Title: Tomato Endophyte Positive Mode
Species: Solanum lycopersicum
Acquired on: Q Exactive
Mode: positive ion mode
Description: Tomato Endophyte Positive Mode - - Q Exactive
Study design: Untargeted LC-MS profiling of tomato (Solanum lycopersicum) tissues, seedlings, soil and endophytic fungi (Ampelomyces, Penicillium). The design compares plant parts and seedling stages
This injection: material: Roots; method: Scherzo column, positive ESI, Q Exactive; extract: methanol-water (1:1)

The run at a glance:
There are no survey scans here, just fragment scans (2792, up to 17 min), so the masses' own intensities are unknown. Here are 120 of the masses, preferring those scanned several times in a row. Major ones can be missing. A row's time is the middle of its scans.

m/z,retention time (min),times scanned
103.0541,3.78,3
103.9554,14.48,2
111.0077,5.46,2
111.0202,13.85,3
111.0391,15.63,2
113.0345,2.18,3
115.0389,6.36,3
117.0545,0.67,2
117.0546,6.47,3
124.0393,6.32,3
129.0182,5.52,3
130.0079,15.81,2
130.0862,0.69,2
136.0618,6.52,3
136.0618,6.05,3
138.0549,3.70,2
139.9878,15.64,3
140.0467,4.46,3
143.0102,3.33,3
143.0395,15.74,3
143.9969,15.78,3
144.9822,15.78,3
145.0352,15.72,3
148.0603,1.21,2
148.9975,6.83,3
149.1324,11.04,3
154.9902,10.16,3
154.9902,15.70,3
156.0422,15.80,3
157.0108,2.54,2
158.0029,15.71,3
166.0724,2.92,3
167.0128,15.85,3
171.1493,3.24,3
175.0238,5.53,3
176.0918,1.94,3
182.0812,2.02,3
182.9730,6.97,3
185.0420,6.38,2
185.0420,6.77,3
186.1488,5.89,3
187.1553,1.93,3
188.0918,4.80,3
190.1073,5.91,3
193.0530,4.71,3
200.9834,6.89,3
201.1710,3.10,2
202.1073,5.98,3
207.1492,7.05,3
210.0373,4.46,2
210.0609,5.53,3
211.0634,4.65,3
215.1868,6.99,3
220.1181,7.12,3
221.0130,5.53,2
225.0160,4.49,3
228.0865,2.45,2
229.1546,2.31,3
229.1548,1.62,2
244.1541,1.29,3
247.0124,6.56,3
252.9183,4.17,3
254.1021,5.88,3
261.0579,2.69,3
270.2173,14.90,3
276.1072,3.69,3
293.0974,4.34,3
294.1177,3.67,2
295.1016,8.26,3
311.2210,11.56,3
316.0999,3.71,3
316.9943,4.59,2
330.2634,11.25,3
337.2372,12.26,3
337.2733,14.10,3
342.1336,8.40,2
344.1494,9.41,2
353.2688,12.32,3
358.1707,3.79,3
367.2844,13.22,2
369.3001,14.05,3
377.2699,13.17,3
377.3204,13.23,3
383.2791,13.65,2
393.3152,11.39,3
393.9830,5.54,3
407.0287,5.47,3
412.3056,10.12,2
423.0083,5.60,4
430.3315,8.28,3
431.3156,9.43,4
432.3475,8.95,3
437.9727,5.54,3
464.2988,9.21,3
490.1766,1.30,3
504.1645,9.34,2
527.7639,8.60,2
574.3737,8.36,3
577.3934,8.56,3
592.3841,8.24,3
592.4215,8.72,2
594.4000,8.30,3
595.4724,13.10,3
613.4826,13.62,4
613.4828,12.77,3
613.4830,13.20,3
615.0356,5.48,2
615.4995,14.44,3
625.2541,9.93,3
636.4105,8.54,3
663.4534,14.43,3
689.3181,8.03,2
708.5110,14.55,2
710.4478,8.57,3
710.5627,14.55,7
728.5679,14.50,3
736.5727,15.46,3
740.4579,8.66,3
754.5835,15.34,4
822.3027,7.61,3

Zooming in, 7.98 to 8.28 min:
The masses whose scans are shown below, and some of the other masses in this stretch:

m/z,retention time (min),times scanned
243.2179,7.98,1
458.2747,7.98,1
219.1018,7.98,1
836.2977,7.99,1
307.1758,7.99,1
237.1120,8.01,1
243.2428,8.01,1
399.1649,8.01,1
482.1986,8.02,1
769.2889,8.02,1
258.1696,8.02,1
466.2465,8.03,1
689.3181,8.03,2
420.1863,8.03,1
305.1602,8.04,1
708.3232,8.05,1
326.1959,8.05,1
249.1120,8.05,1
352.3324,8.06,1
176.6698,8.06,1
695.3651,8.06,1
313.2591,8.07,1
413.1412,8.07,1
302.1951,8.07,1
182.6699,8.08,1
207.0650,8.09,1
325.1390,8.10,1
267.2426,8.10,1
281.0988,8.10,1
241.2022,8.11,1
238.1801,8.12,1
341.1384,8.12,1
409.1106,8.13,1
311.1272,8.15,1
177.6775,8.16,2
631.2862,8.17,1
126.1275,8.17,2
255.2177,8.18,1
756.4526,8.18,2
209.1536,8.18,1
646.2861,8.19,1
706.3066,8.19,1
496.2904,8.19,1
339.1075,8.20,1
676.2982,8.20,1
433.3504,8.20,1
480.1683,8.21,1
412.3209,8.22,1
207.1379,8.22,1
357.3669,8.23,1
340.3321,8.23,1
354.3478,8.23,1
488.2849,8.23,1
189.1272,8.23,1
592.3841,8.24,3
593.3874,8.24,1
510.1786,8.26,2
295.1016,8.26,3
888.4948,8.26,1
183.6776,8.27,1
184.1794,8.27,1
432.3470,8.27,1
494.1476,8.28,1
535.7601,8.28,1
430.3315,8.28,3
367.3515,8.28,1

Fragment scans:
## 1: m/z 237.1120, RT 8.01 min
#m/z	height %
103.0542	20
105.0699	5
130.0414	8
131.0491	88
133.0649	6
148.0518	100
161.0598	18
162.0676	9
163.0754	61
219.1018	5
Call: Composition C13H17O4+; not identified further.
Peak assignments: 103.0542 = C8H7+ | 105.0699 = C8H9+ | 131.0491 = C9H7O+ | 133.0649 = C9H9O+ | 148.0518 = C9H8O2+• | 161.0598 = C10H9O2+ loss of C3H8O2 | 163.0754 = C10H11O2+ loss of C3H6O2 | 219.1018 = C13H15O3+ loss of H2O

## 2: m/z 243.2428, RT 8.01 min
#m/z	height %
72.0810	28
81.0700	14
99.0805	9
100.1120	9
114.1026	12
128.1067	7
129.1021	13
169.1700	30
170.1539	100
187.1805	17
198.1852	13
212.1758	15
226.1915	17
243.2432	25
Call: C14H31N2O+; most likely C14H30N2O as [M+H]+. No structure assigned.
Chance of each structure for C14H30N2O [M+H]+: N-(6-aminohexyl)octanamide, CCCCCCCC(=O)NCCCCCCN (0.28) | N-(8-aminooctyl)hexanamide, CCCCCC(=O)NCCCCCCCCN (0.05) | other (0.67)
Peak assignments: 72.0810 = C4H10N+ | 81.0700 = C6H9+ | 99.0805 = C6H11O+ | 100.1120 = C6H14N+ | 128.1067 = C7H14NO+ | 129.1021 = C6H13N2O+ | 169.1700 = C10H21N2+ loss of C4H10O | 170.1539 = C10H20NO+ loss of C4H11N | 187.1805 = C10H23N2O+ loss of C4H8 | 198.1852 = C12H24NO+ loss of C2H7N | 243.2432 = precursor

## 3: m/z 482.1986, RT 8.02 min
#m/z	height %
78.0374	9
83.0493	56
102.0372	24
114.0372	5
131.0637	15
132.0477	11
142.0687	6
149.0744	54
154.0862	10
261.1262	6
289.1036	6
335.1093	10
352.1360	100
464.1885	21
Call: C19H36N3O7S2+; most likely C19H35N3O7S2 as [M+H]+. No structure assigned.
Peak assignments: 78.0374 = C2H8NS+ | 83.0493 = C5H7O+ | 102.0372 = C4H8NS+ | 114.0372 = C5H8NS+ | 131.0637 = C5H11N2S+ | 132.0477 = C5H10NOS+ | 142.0687 = C7H12NS+ | 149.0744 = C5H13N2OS+ | 154.0862 = C8H12NO2+ | 335.1093 = C13H23N2O4S2+ | 352.1360 = C13H26N3O4S2+ | 464.1885 = C19H34N3O6S2+ loss of H2O

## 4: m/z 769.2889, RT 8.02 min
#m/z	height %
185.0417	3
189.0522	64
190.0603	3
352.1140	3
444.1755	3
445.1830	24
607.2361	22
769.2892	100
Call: C34H50NaO18+; most likely C34H50O18 as [M+Na]+. No structure assigned.
Chance of each structure for C34H50O18 [M+Na]+: COc1cc(CC(CO)C(CO)Cc2cc(OC)c(OC3OC(CO)C(O)C(O)C3O)c(OC)c2)cc(OC)c1OC1OC(CO)C(O)C(O)C1O (in silico) (0.22) | other (0.78)
Peak assignments: 185.0417 = C6H10NaO5+ | 189.0522 = C9H10NaO3+ | 445.1830 = C22H30NaO8+ | 607.2361 = C28H40NaO13+ | 769.2892 = precursor

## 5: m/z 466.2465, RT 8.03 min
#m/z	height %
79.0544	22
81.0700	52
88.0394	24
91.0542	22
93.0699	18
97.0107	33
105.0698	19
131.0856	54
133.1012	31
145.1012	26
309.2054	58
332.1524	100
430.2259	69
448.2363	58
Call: Tentative formulas, best first: C21H40NO8S+ 0.51. Under C21H40NO8S+: peaks explained: 448.2363 C21H38NO7S+, 430.2259 C21H36NO6S+, 332.1524 C15H26NO5S+, 309.2054 C18H29O4+, 145.1012 C11H13+, 133.1012 C10H13+, 131.0856 C10H11+, 105.0698 C8H9+, 97.0107 C5H5S+, 93.0699 C7H9+, 91.0542 C7H7+, 88.0394 C3H6NO2+, 81.0700 C6H9+, 79.0544 C6H7+. Mass differences fit H2O to 448.2363, 2 H2O to 430.2259.

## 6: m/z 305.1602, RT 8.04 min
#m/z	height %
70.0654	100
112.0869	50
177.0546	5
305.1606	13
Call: Ion formula probably C15H21N4O3+.
Chance of each structure for C15H20N4O3 [M+H]+: COc1cc(C=CC(=O)NC2CCCN2C(=N)N)ccc1O (in silico) (0.13) | other (0.87)
Peak assignments: 70.0654 = C4H8N+ | 112.0869 = C5H10N3+ | 177.0546 = C10H9O3+ | 305.1606 = precursor

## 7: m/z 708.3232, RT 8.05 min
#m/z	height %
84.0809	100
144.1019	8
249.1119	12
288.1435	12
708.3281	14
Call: Tentative formulas, best first: C35H50NO14+ 0.49. Fragments with one fitting formula: 144.1019 C7H14NO2+, 84.0809 C5H10N+. Commonly read as 84.0809 (lysine or pipecolate immonium), though other structures fit.

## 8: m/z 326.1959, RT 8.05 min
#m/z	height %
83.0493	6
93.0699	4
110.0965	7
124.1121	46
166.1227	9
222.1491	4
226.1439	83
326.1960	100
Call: Composition C17H28NO5+; not identified further.
Peak assignments: 83.0493 = C5H7O+ | 93.0699 = C7H9+ | 110.0965 = C7H12N+ | 124.1121 = C8H14N+ | 166.1227 = C10H16NO+ | 222.1491 = C13H20NO2+ | 226.1439 = C12H20NO3+ | 326.1960 = precursor

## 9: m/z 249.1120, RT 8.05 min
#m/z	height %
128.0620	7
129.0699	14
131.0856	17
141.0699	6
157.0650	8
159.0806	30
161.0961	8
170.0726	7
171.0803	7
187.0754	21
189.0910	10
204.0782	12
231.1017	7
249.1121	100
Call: Composition C14H17O4+; not identified further.
Peak assignments: 128.0620 = C10H8+• | 129.0699 = C10H9+ | 131.0856 = C10H11+ | 141.0699 = C11H9+ | 157.0650 = C11H9O+ loss of C3H8O3 | 159.0806 = C11H11O+ loss of C3H6O3 | 161.0961 = C11H13O+ loss of C3H4O3 | 170.0726 = C12H10O+• | 171.0803 = C12H11O+ loss of C2H6O3 | 187.0754 = C12H11O2+ loss of C2H6O2 | 189.0910 = C12H13O2+ loss of C2H4O2 | 204.0782 = C12H12O3+• | 231.1017 = C14H15O3+ loss of H2O | 249.1121 = precursor

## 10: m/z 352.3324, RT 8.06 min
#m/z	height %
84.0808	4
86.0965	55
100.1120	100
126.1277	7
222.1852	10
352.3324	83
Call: Tentative formulas, best first: C21H42N3O+ 0.84. If right, neutral C21H41N3O, [M+H]+. Under C21H42N3O+: fragment formulas: 222.1852 C14H24NO+, 126.1277 C8H16N+, 100.1120 C6H14N+, 86.0965 C5H12N+, 84.0808 C5H10N+.

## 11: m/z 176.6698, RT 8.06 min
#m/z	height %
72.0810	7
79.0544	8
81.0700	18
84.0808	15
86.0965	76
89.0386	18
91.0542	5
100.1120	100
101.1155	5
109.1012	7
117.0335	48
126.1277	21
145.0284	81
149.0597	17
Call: Unknown.

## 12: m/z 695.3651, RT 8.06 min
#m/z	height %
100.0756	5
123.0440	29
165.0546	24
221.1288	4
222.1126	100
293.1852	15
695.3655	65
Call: Composition C37H51N4O9+; not identified further.
Peak assignments: 100.0756 = C5H10NO+ | 123.0440 = C7H7O2+ | 165.0546 = C9H9O3+ | 221.1288 = C12H17N2O2+ | 222.1126 = C12H16NO3+ | 293.1852 = C16H25N2O3+ | 695.3655 = precursor

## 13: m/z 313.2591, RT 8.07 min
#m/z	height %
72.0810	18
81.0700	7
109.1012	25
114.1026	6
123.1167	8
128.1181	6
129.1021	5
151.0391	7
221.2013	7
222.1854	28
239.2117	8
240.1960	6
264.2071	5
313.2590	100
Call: Level 4: C16H32N4O2 | [M+H]+.
Peak assignments: 72.0810 = C4H10N+ | 81.0700 = C6H9+ | 109.1012 = C8H13+ | 114.1026 = C5H12N3+ | 123.1167 = C9H15+ | 128.1181 = C6H14N3+ | 129.1021 = C6H13N2O+ | 221.2013 = C14H25N2+ loss of C2H8N2O2 | 222.1854 = C14H24NO+ loss of C2H9N3O | 239.2117 = C14H27N2O+ loss of C2H6N2O | 240.1960 = C14H26NO2+ loss of C2H7N3 | 264.2071 = C15H26N3O+ | 313.2590 = precursor

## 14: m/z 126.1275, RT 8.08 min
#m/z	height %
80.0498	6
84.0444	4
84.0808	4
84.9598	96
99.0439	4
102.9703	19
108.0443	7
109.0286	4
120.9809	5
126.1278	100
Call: Ion formula probably C8H16N+. This spectrum alone may not be enough to confirm it. Some main peaks are unassigned, so the spectrum may be mixed.

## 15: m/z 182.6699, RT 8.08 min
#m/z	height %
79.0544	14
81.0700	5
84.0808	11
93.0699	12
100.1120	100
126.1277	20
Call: No annotation.

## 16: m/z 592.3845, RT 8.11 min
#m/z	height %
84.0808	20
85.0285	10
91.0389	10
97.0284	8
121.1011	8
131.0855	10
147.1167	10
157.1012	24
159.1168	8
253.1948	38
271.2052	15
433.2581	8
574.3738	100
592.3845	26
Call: C33H54NO8+; most likely C33H53NO8 as [M+H]+. No structure assigned.
Chance of each structure for C33H53NO8 [M+H]+: CC1CNC2(OC3CC4C5CC=C6CC(OC7OC(CO)C(O)C(O)C7O)CCC6(C)C5CCC4(C)C3C2C)C(O)C1 (in silico) (0.15) | other (0.85)
Peak assignments: 84.0808 = C5H10N+ | 85.0285 = C4H5O2+ | 91.0389 = C3H7O3+ | 97.0284 = C5H5O2+ | 121.1011 = C9H13+ | 131.0855 = C10H11+ | 147.1167 = C11H15+ | 157.1012 = C12H13+ | 159.1168 = C12H15+ | 253.1948 = C19H25+ | 271.2052 = C19H27O+ | 433.2581 = C25H37O6+ | 574.3738 = C33H52NO7+ loss of H2O | 592.3845 = precursor

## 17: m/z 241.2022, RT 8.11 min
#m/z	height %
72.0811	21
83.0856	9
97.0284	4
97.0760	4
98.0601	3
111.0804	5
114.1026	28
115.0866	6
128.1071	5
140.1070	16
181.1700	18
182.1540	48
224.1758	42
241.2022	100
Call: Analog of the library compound (CCCCCCC(=O)NCCCCN=C(N)N); mass difference -2.0157, -H2. (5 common, 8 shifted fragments) So [M+H]+ of C12H24N4O. Probably two fewer hydrogens (one more ring or double bond); the site is not known.
Peak assignments: 72.0811 = C4H10N+ | 83.0856 = C6H11+ | 97.0760 = C5H9N2+ | 111.0804 = C7H11O+ | 114.1026 = C5H12N3+ | 115.0866 = C5H11N2O+ | 128.1071 = C7H14NO+ | 140.1070 = C8H14NO+ | 181.1700 = C11H21N2+ loss of CH4N2O | 182.1540 = C11H20NO+ loss of CH5N3 | 224.1758 = C12H22N3O+ loss of NH3 | 241.2022 = precursor

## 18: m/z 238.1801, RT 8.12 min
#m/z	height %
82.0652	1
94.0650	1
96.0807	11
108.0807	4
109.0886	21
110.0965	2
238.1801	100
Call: Composition C14H24NO2+; not identified further.
Peak assignments: 82.0652 = C5H8N+ | 94.0650 = C6H8N+ | 96.0807 = C6H10N+ | 108.0807 = C7H10N+ | 110.0965 = C7H12N+ | 238.1801 = precursor

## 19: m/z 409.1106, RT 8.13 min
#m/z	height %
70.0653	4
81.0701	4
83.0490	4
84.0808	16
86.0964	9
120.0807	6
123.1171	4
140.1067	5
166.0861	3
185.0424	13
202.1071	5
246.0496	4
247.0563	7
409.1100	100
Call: Fragments with one fitting formula: 123.1171 C9H15+, 120.0807 C8H10N+, 86.0964 C5H12N+, 84.0808 C5H10N+, 81.0701 C6H9+, 70.0653 C4H8N+. Commonly read as 120.0807 (phenylalanine immonium), 86.0964 (leucine or isoleucine immonium), 84.0808 (lysine or pipecolate immonium), though other structures fit.

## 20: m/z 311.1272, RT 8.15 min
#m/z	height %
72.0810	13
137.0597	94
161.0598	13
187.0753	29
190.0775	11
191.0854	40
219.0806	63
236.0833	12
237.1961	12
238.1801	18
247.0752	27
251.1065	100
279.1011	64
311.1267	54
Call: Composition C19H19O4+; not identified further.
Peak assignments: 137.0597 = C8H9O2+ | 161.0598 = C10H9O2+ | 187.0753 = C12H11O2+ | 190.0775 = C15H10+• | 191.0854 = C15H11+ | 219.0806 = C16H11O+ loss of C3H8O3 | 236.0833 = C16H12O2+• | 247.0752 = C17H11O2+ | 251.1065 = C17H15O2+ loss of C2H4O2 | 279.1011 = C18H15O3+ loss of CH4O | 311.1267 = precursor

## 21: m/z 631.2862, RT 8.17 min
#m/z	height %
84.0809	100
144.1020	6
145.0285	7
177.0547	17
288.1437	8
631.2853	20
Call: Tentative formulas, best first: C32H43N2O11+ 0.25. Fragments with one fitting formula: 144.1020 C7H14NO2+, 84.0809 C5H10N+. Commonly read as 84.0809 (lysine or pipecolate immonium), though other structures fit.

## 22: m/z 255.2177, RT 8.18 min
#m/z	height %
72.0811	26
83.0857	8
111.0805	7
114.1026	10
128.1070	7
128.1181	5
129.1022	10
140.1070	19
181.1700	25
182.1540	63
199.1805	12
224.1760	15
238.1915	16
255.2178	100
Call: Composition C13H27N4O+; not identified further.
Peak assignments: 72.0811 = C4H10N+ | 83.0857 = C6H11+ | 111.0805 = C7H11O+ | 114.1026 = C5H12N3+ | 128.1070 = C7H14NO+ | 128.1181 = C6H14N3+ | 129.1022 = C6H13N2O+ | 140.1070 = C8H14NO+ | 181.1700 = C11H21N2+ loss of C2H6N2O | 182.1540 = C11H20NO+ loss of C2H7N3 | 199.1805 = C11H23N2O+ loss of C2H4N2 | 224.1760 = C12H22N3O+ loss of CH5N | 238.1915 = C13H24N3O+ loss of NH3 | 255.2178 = precursor

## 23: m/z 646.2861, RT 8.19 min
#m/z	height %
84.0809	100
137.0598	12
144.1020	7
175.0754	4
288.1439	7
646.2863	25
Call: Tentative formulas, best first: C33H44NO12+ 0.58. Under C33H44NO12+: fragment formulas: 288.1439 C13H22NO6+, 175.0754 C11H11O2+, 137.0598 C8H9O2+.

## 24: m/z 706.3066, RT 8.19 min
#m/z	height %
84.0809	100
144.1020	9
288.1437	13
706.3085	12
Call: Tentative formulas, best first: C35H48NO14+ 0.61. Fragments with one fitting formula: 144.1020 C7H14NO2+, 84.0809 C5H10N+. Commonly read as 84.0809 (lysine or pipecolate immonium), though other structures fit.

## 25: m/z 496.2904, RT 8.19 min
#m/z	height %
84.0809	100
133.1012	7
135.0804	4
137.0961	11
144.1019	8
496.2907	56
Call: Composition C26H42NO8+; not identified further.
Peak assignments: 84.0809 = C5H10N+ | 133.1012 = C10H13+ | 135.0804 = C9H11O+ | 137.0961 = C9H13O+ | 144.1019 = C7H14NO2+ | 496.2907 = precursor

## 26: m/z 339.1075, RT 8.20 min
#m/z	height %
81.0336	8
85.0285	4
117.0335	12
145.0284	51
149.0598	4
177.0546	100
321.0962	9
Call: Composition C16H19O8+; not identified further.
Peak assignments: 81.0336 = C5H5O+ | 85.0285 = C4H5O2+ | 117.0335 = C8H5O+ | 145.0284 = C9H5O2+ | 149.0598 = C9H9O2+ | 177.0546 = C10H9O3+ | 321.0962 = C16H17O7+ loss of H2O

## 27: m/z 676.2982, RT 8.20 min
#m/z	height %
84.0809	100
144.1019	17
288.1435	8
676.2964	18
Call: Ion formula probably C34H46NO13+. A better scan would help confirm this.
Peak assignments: 288.1435 = C13H22NO6+ | 676.2964 = precursor

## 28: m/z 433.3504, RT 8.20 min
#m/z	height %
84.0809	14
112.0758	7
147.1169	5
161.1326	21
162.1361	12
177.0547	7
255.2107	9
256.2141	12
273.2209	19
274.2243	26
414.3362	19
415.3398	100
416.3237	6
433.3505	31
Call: Composition C27H46NO3+; not identified further. What was isolated is the M+1 isotope of that ion.

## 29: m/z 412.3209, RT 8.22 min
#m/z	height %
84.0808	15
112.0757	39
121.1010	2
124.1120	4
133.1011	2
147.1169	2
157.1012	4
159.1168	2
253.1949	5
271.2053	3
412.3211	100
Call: Composition C27H42NO2+; not identified further.
Peak assignments: 84.0808 = C5H10N+ | 112.0757 = C6H10NO+ | 121.1010 = C9H13+ | 124.1120 = C8H14N+ | 133.1011 = C10H13+ | 147.1169 = C11H15+ | 157.1012 = C12H13+ | 159.1168 = C12H15+ | 253.1949 = C19H25+ | 271.2053 = C19H27O+ | 412.3211 = precursor

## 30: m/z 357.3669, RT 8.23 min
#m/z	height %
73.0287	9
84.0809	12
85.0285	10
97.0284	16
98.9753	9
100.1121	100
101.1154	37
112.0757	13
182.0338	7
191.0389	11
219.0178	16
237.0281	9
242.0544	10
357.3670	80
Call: Fragments with one fitting formula: 112.0757 C6H10NO+, 100.1121 C6H14N+, 97.0284 C5H5O2+, 85.0285 C4H5O2+, 84.0809 C5H10N+, 73.0287 C3H5O2+.

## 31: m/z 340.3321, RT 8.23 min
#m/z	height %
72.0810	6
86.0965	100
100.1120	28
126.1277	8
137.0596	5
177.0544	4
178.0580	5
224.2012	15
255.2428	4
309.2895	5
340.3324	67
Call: Ion formula probably C20H42N3O+.
Peak assignments: 72.0810 = C4H10N+ | 86.0965 = C5H12N+ | 100.1120 = C6H14N+ | 126.1277 = C8H16N+ | 224.2012 = C14H26NO+ | 255.2428 = C15H31N2O+ loss of C5H11N | 309.2895 = C19H37N2O+ loss of CH5N | 340.3324 = precursor

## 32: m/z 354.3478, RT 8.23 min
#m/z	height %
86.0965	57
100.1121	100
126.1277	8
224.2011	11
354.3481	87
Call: Tentative formulas, best first: C21H44N3O+ 0.65. If right, neutral C21H43N3O, [M+H]+. Under C21H44N3O+: assigned ions: 224.2011 C14H26NO+, 126.1277 C8H16N+, 100.1121 C6H14N+, 86.0965 C5H12N+.

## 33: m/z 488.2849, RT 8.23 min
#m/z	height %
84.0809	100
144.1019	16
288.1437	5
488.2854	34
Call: Tentative formulas, best first: C24H42NO9+ 0.86. Fragments with one fitting formula: 144.1019 C7H14NO2+, 84.0809 C5H10N+. Commonly read as 84.0809 (lysine or pipecolate immonium), though other structures fit.

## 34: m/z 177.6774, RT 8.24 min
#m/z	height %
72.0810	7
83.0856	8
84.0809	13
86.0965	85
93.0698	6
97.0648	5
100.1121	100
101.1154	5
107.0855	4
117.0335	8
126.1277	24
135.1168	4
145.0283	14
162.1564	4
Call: Not annotated.

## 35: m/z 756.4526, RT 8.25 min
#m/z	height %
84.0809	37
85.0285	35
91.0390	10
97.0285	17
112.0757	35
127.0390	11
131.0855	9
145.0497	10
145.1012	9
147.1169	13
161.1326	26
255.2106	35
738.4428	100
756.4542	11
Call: C39H66NO13+; most likely C39H65NO13 as [M+H]+. No structure assigned.
Chance of each structure for C39H65NO13 [M+H]+: CC1CNC2(OC3CC4C5CCC6CC(OC7OC(CO)C(OC8OC(CO)C(O)C(O)C8O)C(O)C7O)CCC6(C)C5CCC4(C)C3C2C)C(O)C1 (in silico) (0.07) | CC1CNC2(OC3CC4C5CCC6CC(OC7OC(CO)C(O)C(O)C7OC7OC(CO)C(O)C(O)C7O)CCC6(C)C5CCC4(C)C3C2C)C(O)C1 (in silico) (0.06) | other (0.87)
Peak assignments: 84.0809 = C5H10N+ | 85.0285 = C4H5O2+ | 91.0390 = C3H7O3+ | 97.0285 = C5H5O2+ | 112.0757 = C6H10NO+ | 127.0390 = C6H7O3+ | 131.0855 = C10H11+ | 145.0497 = C6H9O4+ | 145.1012 = C11H13+ | 147.1169 = C11H15+ | 161.1326 = C12H17+ | 255.2106 = C19H27+ | 738.4428 = C39H64NO12+ loss of H2O | 756.4542 = precursor

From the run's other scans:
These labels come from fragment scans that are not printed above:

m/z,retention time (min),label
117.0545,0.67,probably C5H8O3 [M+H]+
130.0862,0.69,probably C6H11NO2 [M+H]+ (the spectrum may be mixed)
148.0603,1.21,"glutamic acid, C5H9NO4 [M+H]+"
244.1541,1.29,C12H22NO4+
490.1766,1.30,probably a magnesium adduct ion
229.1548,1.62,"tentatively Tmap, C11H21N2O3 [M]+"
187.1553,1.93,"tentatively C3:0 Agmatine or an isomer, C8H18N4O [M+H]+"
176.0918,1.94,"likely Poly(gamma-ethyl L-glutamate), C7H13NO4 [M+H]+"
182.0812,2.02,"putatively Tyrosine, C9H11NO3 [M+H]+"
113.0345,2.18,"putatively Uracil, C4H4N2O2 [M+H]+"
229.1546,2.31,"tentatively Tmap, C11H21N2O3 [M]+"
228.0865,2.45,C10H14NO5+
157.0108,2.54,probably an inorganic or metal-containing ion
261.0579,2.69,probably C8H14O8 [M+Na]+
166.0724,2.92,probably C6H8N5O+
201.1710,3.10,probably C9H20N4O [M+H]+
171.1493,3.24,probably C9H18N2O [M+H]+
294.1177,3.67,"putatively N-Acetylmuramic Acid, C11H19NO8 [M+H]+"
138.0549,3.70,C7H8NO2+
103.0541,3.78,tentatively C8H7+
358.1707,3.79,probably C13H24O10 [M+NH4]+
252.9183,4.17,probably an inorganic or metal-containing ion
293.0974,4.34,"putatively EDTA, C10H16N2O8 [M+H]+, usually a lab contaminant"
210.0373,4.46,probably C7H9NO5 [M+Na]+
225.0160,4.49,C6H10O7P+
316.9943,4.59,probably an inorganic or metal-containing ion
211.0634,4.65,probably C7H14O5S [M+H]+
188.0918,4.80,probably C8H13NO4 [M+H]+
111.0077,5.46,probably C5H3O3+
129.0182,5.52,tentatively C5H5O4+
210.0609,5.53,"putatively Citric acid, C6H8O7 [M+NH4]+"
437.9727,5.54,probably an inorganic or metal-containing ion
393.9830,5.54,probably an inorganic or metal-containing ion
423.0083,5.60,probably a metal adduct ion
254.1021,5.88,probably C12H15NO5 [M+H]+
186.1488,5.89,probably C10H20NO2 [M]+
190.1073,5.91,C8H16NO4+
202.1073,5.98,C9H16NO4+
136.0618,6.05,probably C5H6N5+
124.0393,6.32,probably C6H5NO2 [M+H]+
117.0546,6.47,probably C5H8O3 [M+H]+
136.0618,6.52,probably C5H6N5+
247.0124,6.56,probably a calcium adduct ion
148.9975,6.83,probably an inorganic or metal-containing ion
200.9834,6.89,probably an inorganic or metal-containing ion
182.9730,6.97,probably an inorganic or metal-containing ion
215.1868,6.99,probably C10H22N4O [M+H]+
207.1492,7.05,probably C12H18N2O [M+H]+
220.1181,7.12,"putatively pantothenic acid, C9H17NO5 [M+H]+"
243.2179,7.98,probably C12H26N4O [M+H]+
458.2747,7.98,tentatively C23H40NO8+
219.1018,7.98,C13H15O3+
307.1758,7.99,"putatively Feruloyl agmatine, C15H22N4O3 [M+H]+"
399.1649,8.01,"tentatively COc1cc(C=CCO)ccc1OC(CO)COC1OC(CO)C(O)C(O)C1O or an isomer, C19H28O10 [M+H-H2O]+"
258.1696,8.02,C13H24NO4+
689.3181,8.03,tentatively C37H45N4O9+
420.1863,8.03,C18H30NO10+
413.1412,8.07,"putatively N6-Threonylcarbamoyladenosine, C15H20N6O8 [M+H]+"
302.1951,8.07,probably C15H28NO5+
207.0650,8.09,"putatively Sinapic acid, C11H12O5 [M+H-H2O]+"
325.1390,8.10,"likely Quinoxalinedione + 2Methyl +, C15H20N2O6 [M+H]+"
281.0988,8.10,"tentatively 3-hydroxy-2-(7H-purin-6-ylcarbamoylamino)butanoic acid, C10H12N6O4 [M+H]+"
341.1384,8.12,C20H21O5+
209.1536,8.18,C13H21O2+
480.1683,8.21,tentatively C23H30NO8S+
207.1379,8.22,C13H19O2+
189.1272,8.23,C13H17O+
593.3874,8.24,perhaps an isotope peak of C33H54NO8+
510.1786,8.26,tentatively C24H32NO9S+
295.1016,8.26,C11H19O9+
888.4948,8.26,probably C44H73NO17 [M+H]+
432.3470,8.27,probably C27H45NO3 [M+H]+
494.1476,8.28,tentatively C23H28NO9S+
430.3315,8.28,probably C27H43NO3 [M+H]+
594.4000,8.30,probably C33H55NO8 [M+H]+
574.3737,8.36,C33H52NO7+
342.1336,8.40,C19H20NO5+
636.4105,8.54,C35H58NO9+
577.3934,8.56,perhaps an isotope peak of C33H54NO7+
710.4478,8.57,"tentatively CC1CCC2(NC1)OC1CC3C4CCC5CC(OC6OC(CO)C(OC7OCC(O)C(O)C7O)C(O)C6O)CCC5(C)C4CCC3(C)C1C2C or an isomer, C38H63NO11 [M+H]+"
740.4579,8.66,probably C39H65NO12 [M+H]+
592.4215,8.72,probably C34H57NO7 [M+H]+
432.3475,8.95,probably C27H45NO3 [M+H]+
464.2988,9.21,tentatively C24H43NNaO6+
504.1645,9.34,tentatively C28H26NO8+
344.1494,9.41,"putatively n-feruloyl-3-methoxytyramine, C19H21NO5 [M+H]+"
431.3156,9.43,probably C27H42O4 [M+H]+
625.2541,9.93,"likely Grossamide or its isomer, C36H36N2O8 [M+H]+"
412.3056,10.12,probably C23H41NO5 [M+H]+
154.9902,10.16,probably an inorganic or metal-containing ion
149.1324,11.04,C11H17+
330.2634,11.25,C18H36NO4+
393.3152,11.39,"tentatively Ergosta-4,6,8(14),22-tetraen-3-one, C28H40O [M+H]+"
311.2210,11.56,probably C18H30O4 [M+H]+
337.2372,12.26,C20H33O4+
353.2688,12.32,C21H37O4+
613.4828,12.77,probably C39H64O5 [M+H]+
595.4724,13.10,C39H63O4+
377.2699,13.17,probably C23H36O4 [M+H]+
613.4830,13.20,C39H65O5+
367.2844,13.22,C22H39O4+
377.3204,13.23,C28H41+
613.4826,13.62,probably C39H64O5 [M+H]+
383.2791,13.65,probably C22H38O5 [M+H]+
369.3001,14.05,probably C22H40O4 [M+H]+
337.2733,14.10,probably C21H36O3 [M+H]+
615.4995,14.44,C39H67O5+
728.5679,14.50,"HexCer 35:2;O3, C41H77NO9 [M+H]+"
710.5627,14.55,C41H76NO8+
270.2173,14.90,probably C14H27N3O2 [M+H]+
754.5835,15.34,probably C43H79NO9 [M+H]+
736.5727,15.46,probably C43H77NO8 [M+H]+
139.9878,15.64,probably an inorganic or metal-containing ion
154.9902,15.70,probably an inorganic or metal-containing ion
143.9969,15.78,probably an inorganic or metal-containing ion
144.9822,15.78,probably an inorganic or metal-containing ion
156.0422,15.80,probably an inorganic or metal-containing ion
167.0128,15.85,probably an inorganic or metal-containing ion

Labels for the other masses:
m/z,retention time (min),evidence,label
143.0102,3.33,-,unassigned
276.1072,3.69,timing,probably [M+H-H2O]+ of the molecule that gives 294.1177 (putatively N-Acetylmuramic Acid)
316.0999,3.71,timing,probably [M+Na]+ of the molecule that gives 294.1177 (putatively N-Acetylmuramic Acid)
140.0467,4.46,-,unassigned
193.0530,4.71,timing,probably [M+H-H2O]+ of the molecule that gives 211.0634 (C7H14O5S)
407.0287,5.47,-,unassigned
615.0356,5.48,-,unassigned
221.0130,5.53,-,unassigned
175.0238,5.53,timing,probably [M+H-H2O]+ of the molecule that gives 210.0609 (putatively Citric acid)
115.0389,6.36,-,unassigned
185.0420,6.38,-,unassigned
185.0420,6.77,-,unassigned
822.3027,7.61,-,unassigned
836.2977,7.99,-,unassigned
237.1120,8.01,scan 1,C13H17O4+
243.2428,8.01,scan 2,probably C14H30N2O [M+H]+
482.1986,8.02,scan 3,probably C19H35N3O7S2 [M+H]+
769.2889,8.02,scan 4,probably C34H50O18 [M+Na]+
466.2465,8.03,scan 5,unassigned
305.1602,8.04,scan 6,tentatively C15H21N4O3+
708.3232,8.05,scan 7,unassigned
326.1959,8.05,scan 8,C17H28NO5+
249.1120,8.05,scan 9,C14H17O4+
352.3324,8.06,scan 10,unassigned
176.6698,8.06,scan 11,unassigned
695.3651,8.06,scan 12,C37H51N4O9+
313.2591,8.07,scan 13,probably C16H32N4O2 [M+H]+
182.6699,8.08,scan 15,unassigned
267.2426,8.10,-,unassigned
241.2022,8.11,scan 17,probably C12H24N4O [M+H]+
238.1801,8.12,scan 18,C14H24NO2+
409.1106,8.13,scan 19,unassigned
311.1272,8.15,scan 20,C19H19O4+
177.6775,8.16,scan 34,unassigned
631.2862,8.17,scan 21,unassigned
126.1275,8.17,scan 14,tentatively C8H16N+ (the spectrum may be mixed)
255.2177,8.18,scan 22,C13H27N4O+
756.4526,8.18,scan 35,probably C39H65NO13 [M+H]+
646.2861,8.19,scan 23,unassigned
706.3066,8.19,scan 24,unassigned
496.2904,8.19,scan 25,C26H42NO8+
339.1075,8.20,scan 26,C16H19O8+
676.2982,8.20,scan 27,tentatively C34H46NO13+
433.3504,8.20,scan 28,perhaps an isotope peak of C27H46NO3+
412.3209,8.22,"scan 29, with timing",probably [M+H-H2O]+ of the molecule that gives 430.3315 (C27H43NO3)
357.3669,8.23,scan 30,unassigned
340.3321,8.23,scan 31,tentatively C20H42N3O+
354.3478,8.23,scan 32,unassigned
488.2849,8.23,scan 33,unassigned
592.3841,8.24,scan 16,probably C33H53NO8 [M+H]+
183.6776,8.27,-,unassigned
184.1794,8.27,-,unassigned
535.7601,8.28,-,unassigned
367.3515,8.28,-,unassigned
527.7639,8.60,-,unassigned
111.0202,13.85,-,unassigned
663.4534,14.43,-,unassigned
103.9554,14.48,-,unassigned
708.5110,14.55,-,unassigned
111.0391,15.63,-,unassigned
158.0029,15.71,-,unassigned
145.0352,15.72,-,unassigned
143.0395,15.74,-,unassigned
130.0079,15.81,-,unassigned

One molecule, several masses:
- At 3.67 min, 3 masses probably come from one molecule, putatively N-Acetylmuramic Acid (C11H19NO8): 294.1177 [M+H]+, 316.0999 [M+Na]+ and 276.1072 [M+H-H2O]+.
- At 4.65 min, 2 masses probably come from one molecule, C7H14O5S: 211.0634 [M+H]+ and 193.0530 [M+H-H2O]+.
- At 5.53 min, 2 masses probably come from one molecule, putatively Citric acid (C6H8O7): 210.0609 [M+NH4]+ and 175.0238 [M+H-H2O]+.
- At 8.28 min, 2 masses probably come from one molecule, C27H43NO3: 430.3315 [M+H]+ and 412.3209 [M+H-H2O]+.